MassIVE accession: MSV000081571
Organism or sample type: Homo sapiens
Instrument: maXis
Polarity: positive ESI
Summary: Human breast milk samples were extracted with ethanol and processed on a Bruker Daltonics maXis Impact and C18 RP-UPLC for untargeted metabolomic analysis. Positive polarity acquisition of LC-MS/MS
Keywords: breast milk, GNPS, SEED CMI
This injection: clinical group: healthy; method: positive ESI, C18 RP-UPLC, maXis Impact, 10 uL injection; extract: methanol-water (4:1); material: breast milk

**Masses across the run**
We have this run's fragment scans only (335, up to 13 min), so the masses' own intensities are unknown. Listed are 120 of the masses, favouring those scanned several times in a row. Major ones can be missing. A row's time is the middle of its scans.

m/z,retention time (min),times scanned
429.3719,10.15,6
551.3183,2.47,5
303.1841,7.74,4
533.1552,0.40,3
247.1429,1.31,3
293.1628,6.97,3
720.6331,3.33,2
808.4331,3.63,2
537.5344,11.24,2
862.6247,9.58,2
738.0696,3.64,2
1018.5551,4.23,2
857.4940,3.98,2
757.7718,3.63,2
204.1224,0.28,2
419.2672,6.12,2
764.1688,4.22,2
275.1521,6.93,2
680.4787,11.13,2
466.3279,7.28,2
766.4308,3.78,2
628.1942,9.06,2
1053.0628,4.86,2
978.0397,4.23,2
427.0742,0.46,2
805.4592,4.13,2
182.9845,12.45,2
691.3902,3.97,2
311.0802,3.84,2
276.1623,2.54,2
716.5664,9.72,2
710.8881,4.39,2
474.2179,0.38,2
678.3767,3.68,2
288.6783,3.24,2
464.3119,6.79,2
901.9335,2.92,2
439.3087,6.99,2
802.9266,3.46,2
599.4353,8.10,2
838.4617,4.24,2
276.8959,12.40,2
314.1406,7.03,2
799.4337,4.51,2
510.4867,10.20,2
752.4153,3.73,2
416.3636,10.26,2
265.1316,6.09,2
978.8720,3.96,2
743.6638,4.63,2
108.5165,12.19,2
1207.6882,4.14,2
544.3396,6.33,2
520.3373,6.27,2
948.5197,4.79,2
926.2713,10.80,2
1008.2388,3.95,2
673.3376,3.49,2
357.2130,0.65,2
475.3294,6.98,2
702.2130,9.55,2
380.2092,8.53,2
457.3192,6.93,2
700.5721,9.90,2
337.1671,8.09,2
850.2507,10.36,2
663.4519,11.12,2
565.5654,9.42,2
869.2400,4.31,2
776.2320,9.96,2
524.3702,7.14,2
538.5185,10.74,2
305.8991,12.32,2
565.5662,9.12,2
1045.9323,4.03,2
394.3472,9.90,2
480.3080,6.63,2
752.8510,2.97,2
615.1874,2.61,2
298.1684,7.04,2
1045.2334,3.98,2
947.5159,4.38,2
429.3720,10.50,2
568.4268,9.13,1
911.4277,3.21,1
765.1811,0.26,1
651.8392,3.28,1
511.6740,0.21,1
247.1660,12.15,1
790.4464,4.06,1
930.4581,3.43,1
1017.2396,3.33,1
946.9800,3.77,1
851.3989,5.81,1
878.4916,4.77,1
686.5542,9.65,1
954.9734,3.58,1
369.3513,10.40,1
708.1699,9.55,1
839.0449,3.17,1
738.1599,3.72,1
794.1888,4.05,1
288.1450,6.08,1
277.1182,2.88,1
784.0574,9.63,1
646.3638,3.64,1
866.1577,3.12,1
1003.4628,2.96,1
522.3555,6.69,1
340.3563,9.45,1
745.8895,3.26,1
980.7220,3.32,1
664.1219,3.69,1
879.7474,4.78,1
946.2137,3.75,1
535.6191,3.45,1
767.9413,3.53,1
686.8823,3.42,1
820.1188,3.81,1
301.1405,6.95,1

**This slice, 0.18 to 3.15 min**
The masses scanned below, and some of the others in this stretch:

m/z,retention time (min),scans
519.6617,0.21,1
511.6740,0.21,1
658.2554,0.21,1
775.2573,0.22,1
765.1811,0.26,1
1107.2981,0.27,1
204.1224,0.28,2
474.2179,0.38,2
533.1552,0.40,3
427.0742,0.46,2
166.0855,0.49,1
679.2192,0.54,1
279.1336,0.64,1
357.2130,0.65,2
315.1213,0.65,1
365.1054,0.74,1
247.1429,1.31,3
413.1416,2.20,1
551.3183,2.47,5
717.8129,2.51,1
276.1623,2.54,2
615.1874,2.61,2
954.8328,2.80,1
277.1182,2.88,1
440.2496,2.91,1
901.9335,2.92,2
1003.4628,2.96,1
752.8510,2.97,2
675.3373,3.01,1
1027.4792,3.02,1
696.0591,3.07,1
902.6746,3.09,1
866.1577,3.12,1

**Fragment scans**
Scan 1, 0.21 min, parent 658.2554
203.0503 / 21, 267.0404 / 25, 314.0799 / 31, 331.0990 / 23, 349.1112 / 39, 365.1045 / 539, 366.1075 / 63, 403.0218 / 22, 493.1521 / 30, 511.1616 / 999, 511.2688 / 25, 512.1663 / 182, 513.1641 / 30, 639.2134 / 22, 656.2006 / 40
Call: Likely Glycan Le-Y Tetra, CC(=O)NC1C(O)OC(CO)C(OC2OC(CO)C(O)C(O)C2OC2OC(C)C(O)C(O)C2O)C1OC1OC(C)C(O)C(O)C1O or a close isomer (C26H45NO19, [M+H-H2O]+). Likely class: Organooxygen compounds. This scan alone may not settle the call.
Peaks:
  365.1045 = C14H21O11+
  511.1616 = C20H31O15+

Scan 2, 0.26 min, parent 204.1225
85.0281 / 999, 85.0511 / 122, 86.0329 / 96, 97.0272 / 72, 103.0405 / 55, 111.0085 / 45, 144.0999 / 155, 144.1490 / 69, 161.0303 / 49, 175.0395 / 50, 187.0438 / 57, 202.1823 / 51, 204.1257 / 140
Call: [M]+ of C9H18NO4; best candidate, uncertain: Acetylcarnitine, CC(=O)OC(CC(=O)O)C[N+](C)(C)C. This scan alone may not settle the call.
Structure candidates for C9H18NO4 [M]+, most likely first:
  Acetylcarnitine, CC(=O)OC(CC(=O)O)C[N+](C)(C)C: 53%
  something else: 47%
Peaks:
  85.0281 = C4H5O2+
  97.0272 = C5H5O2+

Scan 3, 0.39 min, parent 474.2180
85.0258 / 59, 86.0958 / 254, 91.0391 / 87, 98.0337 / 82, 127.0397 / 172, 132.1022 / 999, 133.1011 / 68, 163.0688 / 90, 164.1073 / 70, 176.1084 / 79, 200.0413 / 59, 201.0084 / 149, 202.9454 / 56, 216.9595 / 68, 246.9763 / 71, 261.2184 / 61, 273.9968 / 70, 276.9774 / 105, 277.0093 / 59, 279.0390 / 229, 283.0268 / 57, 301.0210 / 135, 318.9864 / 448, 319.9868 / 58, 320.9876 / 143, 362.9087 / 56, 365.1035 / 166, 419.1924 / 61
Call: Fragments with one fitting formula: 133.1011 C10H13+, 98.0337 C3H4N3O+, 91.0391 C3H7O3+, 86.0958 C5H12N+. Formula: undetermined. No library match.

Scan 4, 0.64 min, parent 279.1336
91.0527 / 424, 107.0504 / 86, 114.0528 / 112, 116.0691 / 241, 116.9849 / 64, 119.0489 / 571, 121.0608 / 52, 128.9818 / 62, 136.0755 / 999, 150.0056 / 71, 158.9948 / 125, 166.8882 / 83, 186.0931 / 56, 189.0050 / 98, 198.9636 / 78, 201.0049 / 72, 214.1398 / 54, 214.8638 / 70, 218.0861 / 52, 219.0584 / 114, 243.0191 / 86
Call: Likely tyrosyl-proline, NC(Cc1ccc(O)cc1)C(=O)N1CCCC1C(=O)O or a close isomer (C14H18N2O4, [M+H]+). Likely class: Carboxylic acids and derivatives. This scan alone may not settle the call.
Peaks:
  116.0691 = C5H10NO2+
  119.0489 = C8H7O+
  121.0608 = C3H9N2O3+
  136.0755 = C8H10NO+

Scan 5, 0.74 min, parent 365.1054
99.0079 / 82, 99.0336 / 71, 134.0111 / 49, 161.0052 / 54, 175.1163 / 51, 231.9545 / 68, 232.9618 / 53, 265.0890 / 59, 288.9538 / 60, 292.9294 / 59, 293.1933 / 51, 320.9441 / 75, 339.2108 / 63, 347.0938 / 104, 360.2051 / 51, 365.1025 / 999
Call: Composition C12H22NaO11+; not identified further. This scan alone may not settle the call.

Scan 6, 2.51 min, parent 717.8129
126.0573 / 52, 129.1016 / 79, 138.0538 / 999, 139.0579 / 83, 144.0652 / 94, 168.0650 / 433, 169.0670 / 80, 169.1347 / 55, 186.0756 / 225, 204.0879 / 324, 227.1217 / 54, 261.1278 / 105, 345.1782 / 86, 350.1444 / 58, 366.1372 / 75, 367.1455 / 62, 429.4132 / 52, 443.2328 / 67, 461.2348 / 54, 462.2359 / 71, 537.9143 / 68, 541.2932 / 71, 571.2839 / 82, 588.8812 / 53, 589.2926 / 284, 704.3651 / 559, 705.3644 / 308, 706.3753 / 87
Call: Fragments with one fitting formula: 168.0650 C8H10NO3+, 144.0652 C6H10NO3+. Formula: undetermined. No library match.

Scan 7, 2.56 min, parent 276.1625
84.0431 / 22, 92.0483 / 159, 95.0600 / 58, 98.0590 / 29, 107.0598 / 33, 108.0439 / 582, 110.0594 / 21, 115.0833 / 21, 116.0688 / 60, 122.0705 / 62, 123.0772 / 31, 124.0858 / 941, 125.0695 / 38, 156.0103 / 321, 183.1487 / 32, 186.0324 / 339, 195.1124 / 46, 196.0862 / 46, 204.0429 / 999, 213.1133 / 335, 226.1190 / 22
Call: Formula: undetermined. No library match.

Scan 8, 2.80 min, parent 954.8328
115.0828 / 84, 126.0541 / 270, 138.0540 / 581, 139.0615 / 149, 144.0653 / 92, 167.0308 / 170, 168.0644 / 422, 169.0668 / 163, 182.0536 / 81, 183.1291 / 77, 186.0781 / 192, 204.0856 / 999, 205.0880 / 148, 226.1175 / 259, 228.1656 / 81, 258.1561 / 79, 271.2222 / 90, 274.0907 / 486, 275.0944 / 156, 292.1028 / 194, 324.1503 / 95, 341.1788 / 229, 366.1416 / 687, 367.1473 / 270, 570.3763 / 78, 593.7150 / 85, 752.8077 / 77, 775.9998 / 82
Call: Fragments with one fitting formula: 144.0653 C6H10NO3+. Formula: undetermined. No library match.

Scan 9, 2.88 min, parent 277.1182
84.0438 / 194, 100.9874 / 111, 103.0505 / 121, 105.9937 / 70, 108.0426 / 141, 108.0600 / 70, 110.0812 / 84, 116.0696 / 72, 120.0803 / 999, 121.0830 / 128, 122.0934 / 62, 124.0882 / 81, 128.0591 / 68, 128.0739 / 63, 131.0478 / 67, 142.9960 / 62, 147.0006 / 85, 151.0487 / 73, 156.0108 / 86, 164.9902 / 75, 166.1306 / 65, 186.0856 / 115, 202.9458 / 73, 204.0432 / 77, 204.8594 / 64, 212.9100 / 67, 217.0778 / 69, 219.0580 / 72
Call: Composition C14H17N2O4+; not identified further. Likely class: Carboxylic acids and derivatives.
Structure candidates for C14H18N2O5 [M+H-H2O]+, most likely first:
  Glutamylphenylalanine, NC(CCC(=O)NC(Cc1ccccc1)C(=O)O)C(=O)O: 28%
  something else: 72%
Peaks:
  84.0438 = C4H6NO+
  103.0505 = C3H7N2O2+
  116.0696 = C5H10NO2+
  120.0803 = C8H10N+
  131.0478 = C9H7O+
  151.0487 = C7H7N2O2+

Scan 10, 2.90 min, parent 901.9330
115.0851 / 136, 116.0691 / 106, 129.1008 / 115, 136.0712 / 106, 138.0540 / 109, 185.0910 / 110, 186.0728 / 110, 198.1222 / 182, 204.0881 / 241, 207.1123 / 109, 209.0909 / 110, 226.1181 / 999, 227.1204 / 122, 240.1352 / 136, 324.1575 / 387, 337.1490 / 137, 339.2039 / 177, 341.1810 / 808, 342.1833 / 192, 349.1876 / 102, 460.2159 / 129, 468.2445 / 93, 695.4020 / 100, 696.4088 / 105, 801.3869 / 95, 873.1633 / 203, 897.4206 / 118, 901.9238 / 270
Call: Fragments with one fitting formula: 116.0691 C5H10NO2+, 115.0851 C5H11N2O+. Formula: undetermined. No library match.

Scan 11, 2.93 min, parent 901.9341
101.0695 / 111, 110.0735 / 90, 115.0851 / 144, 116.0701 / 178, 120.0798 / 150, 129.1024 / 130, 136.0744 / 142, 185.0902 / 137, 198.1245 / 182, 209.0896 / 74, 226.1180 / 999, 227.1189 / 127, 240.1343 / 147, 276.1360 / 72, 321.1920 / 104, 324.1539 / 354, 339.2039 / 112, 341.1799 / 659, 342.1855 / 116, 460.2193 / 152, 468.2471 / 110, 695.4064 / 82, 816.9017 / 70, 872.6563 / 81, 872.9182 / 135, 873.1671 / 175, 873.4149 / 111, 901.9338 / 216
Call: Fragments with one fitting formula: 129.1024 C6H13N2O+, 120.0798 C8H10N+, 116.0701 C5H10NO2+, 115.0851 C5H11N2O+, 101.0695 C4H9N2O+. Formula: undetermined. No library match.

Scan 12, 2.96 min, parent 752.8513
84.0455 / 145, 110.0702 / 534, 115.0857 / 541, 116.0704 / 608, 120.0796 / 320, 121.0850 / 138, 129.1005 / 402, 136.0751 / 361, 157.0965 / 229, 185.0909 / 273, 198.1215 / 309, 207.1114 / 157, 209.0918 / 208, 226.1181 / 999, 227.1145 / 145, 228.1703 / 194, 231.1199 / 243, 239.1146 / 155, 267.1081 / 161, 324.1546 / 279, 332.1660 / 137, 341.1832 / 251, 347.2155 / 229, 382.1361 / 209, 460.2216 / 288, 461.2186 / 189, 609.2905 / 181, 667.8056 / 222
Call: Fragments with one fitting formula: 157.0965 C7H13N2O2+, 120.0796 C8H10N+, 116.0704 C5H10NO2+, 115.0857 C5H11N2O+, 110.0702 C5H8N3+. Formula: undetermined. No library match.

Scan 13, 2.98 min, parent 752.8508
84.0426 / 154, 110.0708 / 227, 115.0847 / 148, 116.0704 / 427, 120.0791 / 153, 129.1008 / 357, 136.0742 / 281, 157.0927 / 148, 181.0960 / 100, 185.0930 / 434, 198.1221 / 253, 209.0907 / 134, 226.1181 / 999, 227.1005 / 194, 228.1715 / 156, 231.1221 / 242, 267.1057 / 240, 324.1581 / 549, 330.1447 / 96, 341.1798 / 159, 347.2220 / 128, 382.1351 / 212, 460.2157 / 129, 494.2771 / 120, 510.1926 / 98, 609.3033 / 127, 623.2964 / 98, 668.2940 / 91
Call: Fragments with one fitting formula: 116.0704 C5H10NO2+. Formula: undetermined. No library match.

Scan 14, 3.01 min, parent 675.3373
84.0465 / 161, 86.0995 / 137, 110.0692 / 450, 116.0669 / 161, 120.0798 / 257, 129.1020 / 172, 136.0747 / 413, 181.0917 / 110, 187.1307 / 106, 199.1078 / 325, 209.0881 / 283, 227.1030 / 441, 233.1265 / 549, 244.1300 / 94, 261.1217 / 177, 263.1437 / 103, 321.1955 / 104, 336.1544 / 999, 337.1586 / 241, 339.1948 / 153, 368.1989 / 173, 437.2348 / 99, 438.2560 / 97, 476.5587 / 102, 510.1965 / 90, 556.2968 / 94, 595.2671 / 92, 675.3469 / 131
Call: Fragments with one fitting formula: 129.1020 C6H13N2O+, 120.0798 C8H10N+. Formula: undetermined. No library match.

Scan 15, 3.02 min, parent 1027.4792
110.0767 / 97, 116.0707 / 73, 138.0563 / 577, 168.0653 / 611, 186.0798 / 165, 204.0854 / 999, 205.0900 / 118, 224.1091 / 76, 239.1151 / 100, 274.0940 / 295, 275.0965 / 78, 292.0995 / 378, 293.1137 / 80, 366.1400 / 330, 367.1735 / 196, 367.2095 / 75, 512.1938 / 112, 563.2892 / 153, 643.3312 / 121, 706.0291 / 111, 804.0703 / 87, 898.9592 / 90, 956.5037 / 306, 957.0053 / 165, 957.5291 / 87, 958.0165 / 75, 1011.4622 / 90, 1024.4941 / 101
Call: Fragments with one fitting formula: 168.0653 C8H10NO3+, 116.0707 C5H10NO2+. Formula: undetermined. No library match.

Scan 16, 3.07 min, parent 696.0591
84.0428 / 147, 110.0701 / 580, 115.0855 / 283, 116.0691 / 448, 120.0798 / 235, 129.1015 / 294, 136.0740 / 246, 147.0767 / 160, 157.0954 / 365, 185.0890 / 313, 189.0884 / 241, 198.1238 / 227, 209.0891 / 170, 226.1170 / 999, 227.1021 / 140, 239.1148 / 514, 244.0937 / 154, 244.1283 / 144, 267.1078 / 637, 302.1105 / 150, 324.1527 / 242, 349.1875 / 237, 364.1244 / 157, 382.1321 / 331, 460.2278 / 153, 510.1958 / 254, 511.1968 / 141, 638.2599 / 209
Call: Fragments with one fitting formula: 120.0798 C8H10N+, 116.0691 C5H10NO2+, 115.0855 C5H11N2O+, 110.0701 C5H8N3+. Formula: undetermined. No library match.

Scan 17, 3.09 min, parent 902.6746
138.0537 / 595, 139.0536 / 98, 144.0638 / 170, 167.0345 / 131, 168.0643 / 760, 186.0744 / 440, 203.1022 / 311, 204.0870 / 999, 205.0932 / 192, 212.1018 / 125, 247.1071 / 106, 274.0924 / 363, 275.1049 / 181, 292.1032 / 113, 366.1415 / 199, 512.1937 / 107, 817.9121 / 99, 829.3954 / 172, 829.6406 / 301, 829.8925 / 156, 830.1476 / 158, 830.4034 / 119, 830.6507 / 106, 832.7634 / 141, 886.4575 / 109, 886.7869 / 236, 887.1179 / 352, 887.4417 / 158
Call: Fragments with one fitting formula: 144.0638 C6H10NO3+. Formula: undetermined. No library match.

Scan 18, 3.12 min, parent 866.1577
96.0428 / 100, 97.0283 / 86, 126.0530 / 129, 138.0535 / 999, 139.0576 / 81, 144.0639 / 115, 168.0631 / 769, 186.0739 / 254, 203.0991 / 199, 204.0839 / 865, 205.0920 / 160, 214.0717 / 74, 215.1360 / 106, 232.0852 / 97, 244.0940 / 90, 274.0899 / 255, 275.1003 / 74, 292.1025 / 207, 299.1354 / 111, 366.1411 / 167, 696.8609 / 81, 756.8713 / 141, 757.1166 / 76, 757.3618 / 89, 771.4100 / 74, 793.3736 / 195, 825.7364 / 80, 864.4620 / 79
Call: Fragments with one fitting formula: 144.0639 C6H10NO3+, 97.0283 C5H5O2+. Formula: undetermined. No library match.

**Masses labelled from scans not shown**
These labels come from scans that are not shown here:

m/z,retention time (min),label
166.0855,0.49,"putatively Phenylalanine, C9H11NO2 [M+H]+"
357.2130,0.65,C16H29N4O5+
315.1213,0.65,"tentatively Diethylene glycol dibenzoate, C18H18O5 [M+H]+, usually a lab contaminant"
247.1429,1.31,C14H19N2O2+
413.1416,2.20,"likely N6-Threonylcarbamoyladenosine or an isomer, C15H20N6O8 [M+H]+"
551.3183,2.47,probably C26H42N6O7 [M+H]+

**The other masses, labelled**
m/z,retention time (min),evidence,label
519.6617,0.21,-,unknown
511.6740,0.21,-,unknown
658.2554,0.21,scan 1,"likely Glycan Le-Y Tetra or an isomer, C26H45NO19 [M+H-H2O]+"
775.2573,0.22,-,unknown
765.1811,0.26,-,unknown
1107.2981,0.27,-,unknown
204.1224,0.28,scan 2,"tentatively Acetylcarnitine, C9H18NO4 [M]+"
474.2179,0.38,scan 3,unknown
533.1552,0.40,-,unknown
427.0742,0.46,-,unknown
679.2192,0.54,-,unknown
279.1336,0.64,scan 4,"likely tyrosyl-proline or an isomer, C14H18N2O4 [M+H]+"
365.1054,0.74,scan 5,probably C12H22NaO11+
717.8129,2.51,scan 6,unknown
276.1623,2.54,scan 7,unknown
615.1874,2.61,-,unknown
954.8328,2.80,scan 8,unknown
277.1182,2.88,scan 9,C14H17N2O4+
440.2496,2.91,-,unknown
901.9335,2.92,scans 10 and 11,unknown
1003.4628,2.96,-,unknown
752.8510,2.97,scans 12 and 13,unknown
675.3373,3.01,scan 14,unknown
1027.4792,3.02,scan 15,unknown
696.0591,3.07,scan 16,unknown
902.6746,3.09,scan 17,unknown
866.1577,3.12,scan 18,unknown